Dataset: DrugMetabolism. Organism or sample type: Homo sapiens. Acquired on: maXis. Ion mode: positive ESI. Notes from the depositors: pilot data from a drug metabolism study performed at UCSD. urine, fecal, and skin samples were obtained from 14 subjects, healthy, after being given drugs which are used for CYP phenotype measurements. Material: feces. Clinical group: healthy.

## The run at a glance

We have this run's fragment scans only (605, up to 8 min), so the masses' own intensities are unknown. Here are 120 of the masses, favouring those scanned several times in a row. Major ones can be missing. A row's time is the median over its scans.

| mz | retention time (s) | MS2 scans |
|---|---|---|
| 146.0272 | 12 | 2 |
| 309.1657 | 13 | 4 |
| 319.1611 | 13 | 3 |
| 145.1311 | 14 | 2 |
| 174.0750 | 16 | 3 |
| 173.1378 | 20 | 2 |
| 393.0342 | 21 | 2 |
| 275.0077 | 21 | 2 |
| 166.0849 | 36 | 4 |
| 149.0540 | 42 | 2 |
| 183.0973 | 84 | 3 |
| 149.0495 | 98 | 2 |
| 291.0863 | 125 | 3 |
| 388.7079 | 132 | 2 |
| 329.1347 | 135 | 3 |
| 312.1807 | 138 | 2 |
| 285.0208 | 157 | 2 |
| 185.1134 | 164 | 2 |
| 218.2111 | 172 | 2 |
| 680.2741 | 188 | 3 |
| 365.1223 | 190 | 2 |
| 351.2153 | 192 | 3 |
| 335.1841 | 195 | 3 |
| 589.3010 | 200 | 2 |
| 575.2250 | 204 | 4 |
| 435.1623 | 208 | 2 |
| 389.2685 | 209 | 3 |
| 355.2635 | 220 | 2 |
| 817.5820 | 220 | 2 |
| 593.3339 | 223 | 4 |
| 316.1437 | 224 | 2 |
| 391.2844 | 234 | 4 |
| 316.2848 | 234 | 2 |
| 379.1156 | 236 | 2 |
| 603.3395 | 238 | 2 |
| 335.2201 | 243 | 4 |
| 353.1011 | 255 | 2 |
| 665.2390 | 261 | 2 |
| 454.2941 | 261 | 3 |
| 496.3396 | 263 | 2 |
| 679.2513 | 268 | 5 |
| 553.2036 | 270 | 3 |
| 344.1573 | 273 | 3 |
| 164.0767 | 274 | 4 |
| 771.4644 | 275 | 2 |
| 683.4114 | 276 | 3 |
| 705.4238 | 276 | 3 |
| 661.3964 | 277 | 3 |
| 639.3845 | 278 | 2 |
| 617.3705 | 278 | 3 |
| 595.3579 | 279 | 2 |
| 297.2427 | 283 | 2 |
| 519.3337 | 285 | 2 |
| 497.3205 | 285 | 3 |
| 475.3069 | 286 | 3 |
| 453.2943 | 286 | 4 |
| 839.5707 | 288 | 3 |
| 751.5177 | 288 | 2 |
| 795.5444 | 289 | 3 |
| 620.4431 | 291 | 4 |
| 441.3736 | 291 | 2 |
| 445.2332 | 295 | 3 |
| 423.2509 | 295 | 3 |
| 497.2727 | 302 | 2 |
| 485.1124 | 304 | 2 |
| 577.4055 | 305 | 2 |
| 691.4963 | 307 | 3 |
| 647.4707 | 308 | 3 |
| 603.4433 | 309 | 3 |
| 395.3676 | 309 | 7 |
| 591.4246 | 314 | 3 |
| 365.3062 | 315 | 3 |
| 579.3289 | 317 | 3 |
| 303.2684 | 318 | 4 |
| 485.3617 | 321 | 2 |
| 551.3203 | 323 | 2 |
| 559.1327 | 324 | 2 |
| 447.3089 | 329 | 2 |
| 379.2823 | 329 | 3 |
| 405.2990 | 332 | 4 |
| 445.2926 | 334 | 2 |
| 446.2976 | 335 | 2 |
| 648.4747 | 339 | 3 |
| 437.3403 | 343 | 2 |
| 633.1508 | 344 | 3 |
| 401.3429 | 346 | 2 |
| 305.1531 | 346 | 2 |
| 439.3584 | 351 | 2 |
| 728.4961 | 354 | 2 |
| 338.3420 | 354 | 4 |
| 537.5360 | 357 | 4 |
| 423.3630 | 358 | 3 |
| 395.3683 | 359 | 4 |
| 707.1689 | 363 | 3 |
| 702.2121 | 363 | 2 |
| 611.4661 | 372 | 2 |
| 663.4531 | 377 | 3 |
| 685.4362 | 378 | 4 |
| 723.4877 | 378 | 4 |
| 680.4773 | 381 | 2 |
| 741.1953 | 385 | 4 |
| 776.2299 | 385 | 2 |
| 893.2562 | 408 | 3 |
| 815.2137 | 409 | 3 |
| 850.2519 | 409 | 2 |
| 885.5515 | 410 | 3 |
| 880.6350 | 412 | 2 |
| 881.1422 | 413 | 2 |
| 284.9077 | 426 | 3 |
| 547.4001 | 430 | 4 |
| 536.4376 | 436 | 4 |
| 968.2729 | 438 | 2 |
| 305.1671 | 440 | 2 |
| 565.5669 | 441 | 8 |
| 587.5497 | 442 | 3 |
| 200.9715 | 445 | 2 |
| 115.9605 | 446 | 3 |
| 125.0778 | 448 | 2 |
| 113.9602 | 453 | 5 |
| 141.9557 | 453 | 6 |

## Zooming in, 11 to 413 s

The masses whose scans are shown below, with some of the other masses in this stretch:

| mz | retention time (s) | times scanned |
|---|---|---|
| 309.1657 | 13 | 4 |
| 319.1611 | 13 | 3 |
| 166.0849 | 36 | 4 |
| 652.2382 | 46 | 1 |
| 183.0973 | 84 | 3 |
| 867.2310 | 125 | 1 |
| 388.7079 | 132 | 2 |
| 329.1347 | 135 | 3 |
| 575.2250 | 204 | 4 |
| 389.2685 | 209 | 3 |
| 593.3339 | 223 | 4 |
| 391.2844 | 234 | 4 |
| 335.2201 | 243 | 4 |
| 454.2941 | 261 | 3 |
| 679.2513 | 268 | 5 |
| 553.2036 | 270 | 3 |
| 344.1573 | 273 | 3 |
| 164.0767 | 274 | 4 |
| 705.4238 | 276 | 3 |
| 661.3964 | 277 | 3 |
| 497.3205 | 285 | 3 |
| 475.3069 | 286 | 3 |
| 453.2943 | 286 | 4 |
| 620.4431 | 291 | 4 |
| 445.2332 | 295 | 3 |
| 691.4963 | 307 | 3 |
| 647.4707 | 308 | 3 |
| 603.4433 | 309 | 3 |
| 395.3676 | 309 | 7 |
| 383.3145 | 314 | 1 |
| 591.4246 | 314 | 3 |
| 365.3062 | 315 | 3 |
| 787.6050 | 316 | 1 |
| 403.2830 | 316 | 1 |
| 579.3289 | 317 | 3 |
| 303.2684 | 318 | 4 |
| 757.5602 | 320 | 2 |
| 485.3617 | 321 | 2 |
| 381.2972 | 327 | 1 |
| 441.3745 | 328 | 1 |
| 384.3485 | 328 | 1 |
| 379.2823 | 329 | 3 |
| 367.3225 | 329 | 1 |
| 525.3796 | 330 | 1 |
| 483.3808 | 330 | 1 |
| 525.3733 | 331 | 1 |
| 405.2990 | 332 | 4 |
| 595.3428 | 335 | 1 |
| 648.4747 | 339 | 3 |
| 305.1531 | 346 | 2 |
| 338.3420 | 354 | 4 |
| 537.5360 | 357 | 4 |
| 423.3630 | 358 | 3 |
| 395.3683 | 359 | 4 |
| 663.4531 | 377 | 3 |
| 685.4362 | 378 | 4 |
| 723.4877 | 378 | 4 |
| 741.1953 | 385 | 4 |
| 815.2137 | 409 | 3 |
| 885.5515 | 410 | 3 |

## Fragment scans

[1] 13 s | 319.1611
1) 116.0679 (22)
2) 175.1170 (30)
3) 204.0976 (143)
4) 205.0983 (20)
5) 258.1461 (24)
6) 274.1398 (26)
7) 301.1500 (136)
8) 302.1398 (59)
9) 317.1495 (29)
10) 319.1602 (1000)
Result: Precursor loses H2O to 301.1500, CH3NO to 274.1398. No confident formula. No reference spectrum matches.

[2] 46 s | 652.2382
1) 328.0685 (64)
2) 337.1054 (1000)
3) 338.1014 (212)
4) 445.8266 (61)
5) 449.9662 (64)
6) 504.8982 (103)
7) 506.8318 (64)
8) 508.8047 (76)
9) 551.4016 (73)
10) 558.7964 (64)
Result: Formula candidates: C34H38NO12+, score 0.15. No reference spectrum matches.

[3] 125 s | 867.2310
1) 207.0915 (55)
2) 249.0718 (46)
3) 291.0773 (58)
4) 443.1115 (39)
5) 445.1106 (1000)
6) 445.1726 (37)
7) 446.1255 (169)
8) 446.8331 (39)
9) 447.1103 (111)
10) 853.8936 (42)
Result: Composition C40H44NaO20+; not identified further. This scan alone may not settle the call. (p = 0.90).
Assigned peaks: 249.0718 = C11H14NaO5+

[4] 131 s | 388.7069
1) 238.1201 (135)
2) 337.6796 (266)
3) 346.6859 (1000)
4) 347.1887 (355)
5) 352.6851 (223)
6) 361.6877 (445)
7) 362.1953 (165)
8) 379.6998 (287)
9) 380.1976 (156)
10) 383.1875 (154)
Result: Precursor loses 2 H2O to 352.6851. No confident formula. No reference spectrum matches.

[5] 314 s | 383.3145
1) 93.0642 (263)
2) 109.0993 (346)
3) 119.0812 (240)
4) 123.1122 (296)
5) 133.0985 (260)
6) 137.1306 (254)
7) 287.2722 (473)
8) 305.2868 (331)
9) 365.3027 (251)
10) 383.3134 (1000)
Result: Ion formula probably C23H43O4+.

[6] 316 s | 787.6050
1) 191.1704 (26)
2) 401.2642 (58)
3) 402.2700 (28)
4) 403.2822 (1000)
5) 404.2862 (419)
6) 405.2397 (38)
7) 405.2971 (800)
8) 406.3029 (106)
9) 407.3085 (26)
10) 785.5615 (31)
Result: Ion formula probably C44H85NO8P+. What was isolated is the M+1 isotope of that ion. (p = 0.65)

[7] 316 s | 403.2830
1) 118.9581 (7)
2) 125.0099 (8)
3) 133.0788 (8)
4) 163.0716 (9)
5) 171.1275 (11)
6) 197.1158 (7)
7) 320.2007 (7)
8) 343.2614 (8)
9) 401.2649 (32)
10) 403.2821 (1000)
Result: Ion formula probably C23H40NaO4+. This scan alone may not settle the call.

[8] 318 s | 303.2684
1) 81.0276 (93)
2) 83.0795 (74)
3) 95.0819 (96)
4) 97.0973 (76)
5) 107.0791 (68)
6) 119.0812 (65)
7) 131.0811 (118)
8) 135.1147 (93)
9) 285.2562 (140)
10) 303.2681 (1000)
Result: Ion formula probably C21H35O+.

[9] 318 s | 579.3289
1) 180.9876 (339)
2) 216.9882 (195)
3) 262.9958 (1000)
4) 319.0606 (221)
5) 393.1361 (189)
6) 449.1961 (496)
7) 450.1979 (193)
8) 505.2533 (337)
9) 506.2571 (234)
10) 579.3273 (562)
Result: Ion formula probably C28H52O10P+. (p = 0.67).
Assigned peaks: 180.9876 = C4H6O6P+; 216.9882 = C7H6O6P+; 449.1961 = C20H34O9P+; 505.2533 = C24H42O9P+ (C4H10O lost); 579.3273 = precursor

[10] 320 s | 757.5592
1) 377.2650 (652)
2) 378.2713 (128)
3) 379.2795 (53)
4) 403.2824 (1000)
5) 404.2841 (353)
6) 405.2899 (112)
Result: Ion formula probably C39H81O13+. This scan alone may not settle the call. (p = 0.59).
Assigned peaks: 377.2650 = C23H37O4+; 379.2795 = C23H39O4+; 403.2824 = C25H39O4+

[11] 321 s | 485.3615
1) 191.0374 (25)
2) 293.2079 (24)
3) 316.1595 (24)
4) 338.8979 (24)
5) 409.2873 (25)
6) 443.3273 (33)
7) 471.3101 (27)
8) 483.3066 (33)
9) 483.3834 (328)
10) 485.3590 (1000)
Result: Composition C29H50NaO4+; not identified further. Another ion of the same compound would help confirm this.

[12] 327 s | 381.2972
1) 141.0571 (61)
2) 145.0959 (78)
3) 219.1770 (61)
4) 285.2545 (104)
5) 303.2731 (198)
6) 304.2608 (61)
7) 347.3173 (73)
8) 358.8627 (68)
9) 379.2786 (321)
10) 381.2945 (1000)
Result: Ion formula probably C21H42NaO4+. Another ion of the same compound would help confirm this.

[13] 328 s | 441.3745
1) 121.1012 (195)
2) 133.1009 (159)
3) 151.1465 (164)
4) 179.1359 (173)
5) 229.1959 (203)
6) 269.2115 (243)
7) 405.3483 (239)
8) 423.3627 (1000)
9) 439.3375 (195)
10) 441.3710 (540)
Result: Ion formula probably C30H49O2+.

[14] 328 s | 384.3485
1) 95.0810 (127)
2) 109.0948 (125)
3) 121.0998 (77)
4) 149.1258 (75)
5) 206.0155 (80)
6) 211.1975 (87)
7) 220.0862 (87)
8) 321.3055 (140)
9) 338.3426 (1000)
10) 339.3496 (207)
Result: Ion formula probably C23H46NO3+. (p = 0.81).
Assigned peaks: 121.0998 = C9H13+; 338.3426 = C22H44NO+ (CH2O2 lost)
Chance of each structure for C23H45NO3 [M+H]+: 15% 5-(octadecylamino)-5-oxopentanoic acid, CCCCCCCCCCCCCCCCCCNC(=O)CCCC(=O)O; 85% something else

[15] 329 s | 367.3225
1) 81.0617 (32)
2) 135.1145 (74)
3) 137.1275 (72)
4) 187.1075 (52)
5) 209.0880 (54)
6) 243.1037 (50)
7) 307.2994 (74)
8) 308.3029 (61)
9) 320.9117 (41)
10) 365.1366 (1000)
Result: Ion formula probably C23H43O3+. Another ion of the same compound would help confirm this. Some main peaks are unassigned, so the spectrum may be mixed.

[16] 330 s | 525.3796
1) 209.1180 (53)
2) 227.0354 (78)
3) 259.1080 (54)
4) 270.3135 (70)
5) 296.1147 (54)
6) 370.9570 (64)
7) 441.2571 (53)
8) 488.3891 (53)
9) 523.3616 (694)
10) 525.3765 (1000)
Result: Ion formula probably C28H54NaO7+. This scan alone may not settle the call.

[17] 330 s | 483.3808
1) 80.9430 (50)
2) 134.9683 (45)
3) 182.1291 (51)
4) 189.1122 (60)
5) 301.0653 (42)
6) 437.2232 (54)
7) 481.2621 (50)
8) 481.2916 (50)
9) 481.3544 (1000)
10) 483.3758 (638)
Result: Ion formula probably C30H52NaO3+. This scan alone may not settle the call. Some main peaks are unassigned, so the spectrum may be mixed.

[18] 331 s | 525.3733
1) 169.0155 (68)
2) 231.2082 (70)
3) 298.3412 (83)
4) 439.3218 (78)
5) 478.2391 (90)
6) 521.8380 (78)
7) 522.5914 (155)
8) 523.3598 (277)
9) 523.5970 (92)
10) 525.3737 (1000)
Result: Composition C28H54NaO7+; not identified further. This scan alone may not settle the call.

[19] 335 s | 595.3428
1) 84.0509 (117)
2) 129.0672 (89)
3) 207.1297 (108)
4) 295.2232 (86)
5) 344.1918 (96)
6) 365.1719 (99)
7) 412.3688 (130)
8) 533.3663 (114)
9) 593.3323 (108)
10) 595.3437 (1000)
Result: Ion formula probably C30H52NaO10+. Another ion of the same compound would help confirm this.

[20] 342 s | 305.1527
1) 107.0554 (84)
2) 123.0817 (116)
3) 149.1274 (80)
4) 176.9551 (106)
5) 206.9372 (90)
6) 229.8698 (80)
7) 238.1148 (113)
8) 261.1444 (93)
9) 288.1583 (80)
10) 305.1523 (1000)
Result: Ion formula probably C16H22ClN4+. This scan alone may not settle the call.

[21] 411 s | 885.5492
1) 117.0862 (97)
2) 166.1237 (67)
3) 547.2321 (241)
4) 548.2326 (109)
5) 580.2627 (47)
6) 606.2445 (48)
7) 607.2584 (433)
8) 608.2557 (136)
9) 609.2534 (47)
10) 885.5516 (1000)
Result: Ion formula probably C55H73N4O6+. (p = 0.56).
Assigned peaks: 547.2321 = C33H31N4O4+; 580.2627 = C36H38NO6+; 607.2584 = C35H35N4O6+; 885.5516 = precursor
Chance of each structure for C55H72N4O6 [M+H]+: 20% Pheophytin-b, C=Cc1c(C)c2cc3nc(c4c5[nH]c(cc6nc(cc1[nH]2)C(C=O)=C6CC)c(C)c5C(=O)C4C(=O)OC)C(CCC(=O)OCC=C(C)CCCC(C)CCCC(C)CCCC(C)C)C3C; 9% C=CC1=C(C)c2cc3[nH]c(c4c5nc(cc6[nH]c(cc1n2)c(C=O)c6CC)C(C)=C5C(=O)C4C(=O)OC)C(CCC(=O)OCC=C(C)CCCC(C)CCCC(C)CCCC(C)C)C3C; 4% CCC1=C(C)c2cc3[nH]c(cc4nc(c5c6[nH]c(cc1n2)c(C)c6C(O)=C5C(=O)OC)C(CCC(=O)OCC=C(C)CCCC(C)CCCC(C)CCCC(C)C)=C4C)c(C)c3C(C)=O; 3% C=CC1=C(CO)c2cc3[nH]c(cc4nc(c5c6[nH]c(cc1n2)c(C)c6C(O)=C5C(=O)OC)C(CCC(=O)OCC=C(C)CCCC(C)CCCC(C)CCCC(C)C)C4C)c(C)c3C=C; 64% something else

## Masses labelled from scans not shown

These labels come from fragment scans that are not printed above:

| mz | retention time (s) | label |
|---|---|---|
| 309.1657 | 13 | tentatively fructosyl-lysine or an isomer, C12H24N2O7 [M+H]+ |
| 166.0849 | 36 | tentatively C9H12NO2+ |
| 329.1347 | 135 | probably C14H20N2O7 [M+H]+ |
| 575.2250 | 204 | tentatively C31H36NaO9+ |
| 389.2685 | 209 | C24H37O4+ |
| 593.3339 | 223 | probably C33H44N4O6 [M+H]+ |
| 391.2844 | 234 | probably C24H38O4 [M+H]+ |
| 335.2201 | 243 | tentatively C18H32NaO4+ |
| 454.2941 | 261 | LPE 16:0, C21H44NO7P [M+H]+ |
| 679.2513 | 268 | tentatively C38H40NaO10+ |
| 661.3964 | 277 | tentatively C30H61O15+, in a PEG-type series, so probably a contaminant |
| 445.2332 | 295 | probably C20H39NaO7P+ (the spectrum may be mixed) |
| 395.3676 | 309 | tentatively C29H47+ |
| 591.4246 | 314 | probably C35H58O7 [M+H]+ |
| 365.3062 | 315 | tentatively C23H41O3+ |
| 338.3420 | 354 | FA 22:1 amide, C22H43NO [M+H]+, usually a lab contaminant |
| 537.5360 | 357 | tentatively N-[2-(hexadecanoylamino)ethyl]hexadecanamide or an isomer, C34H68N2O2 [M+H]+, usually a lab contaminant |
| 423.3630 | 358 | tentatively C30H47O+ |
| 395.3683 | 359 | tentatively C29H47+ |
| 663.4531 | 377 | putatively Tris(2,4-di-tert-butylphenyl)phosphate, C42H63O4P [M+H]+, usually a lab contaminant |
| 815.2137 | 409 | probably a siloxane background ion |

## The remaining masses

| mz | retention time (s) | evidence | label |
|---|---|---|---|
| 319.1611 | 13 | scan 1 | unassigned |
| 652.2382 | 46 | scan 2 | unassigned |
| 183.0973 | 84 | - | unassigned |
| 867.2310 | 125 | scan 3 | probably C40H44NaO20+ |
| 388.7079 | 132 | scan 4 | unassigned |
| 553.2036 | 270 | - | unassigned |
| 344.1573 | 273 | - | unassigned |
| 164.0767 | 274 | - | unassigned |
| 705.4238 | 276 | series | likely a PEG-type polymer or detergent, in a series 44.026 Da apart in neutral mass |
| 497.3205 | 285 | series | likely a PEG-type polymer or detergent, in a series 44.026 Da apart in neutral mass |
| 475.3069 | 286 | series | likely a PEG-type polymer or detergent, in a series 44.026 Da apart in neutral mass |
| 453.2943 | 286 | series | likely a PEG-type polymer or detergent, in a series 44.026 Da apart in neutral mass |
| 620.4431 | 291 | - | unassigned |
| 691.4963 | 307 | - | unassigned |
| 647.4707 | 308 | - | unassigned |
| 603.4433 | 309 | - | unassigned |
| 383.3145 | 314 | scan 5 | tentatively C23H43O4+ |
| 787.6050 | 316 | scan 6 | perhaps an isotope peak of C44H85NO8P+ |
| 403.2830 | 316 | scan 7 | tentatively C23H40NaO4+ |
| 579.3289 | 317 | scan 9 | tentatively C28H52O10P+ |
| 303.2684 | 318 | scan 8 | tentatively C21H35O+ |
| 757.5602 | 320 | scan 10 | tentatively C39H81O13+ |
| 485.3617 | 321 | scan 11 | probably C29H50NaO4+ |
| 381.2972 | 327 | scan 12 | tentatively C21H42NaO4+ |
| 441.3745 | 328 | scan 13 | tentatively C30H49O2+ |
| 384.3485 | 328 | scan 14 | tentatively C23H46NO3+ |
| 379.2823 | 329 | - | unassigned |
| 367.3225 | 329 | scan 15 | tentatively C23H43O3+ (the spectrum may be mixed) |
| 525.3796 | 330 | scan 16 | tentatively C28H54NaO7+ |
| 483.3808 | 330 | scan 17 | tentatively C30H52NaO3+ (the spectrum may be mixed) |
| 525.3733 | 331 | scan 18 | probably C28H54NaO7+ |
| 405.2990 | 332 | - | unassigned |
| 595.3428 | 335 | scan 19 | tentatively C30H52NaO10+ |
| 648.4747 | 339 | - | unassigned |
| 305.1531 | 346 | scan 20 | tentatively C16H22ClN4+ |
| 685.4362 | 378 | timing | probably [M+Na]+ of the molecule that gives 663.4531 (putatively Tris(2,4-di-tert-butylphenyl)phosphate), usually a lab contaminant |
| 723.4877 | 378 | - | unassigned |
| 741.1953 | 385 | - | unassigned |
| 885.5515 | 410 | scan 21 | tentatively C55H73N4O6+ |

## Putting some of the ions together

- At 377 s, 2 masses probably come from one molecule, putatively Tris(2,4-di-tert-butylphenyl)phosphate (C42H63O4P), usually a lab contaminant: 663.4531 [M+H]+ and 685.4362 [M+Na]+.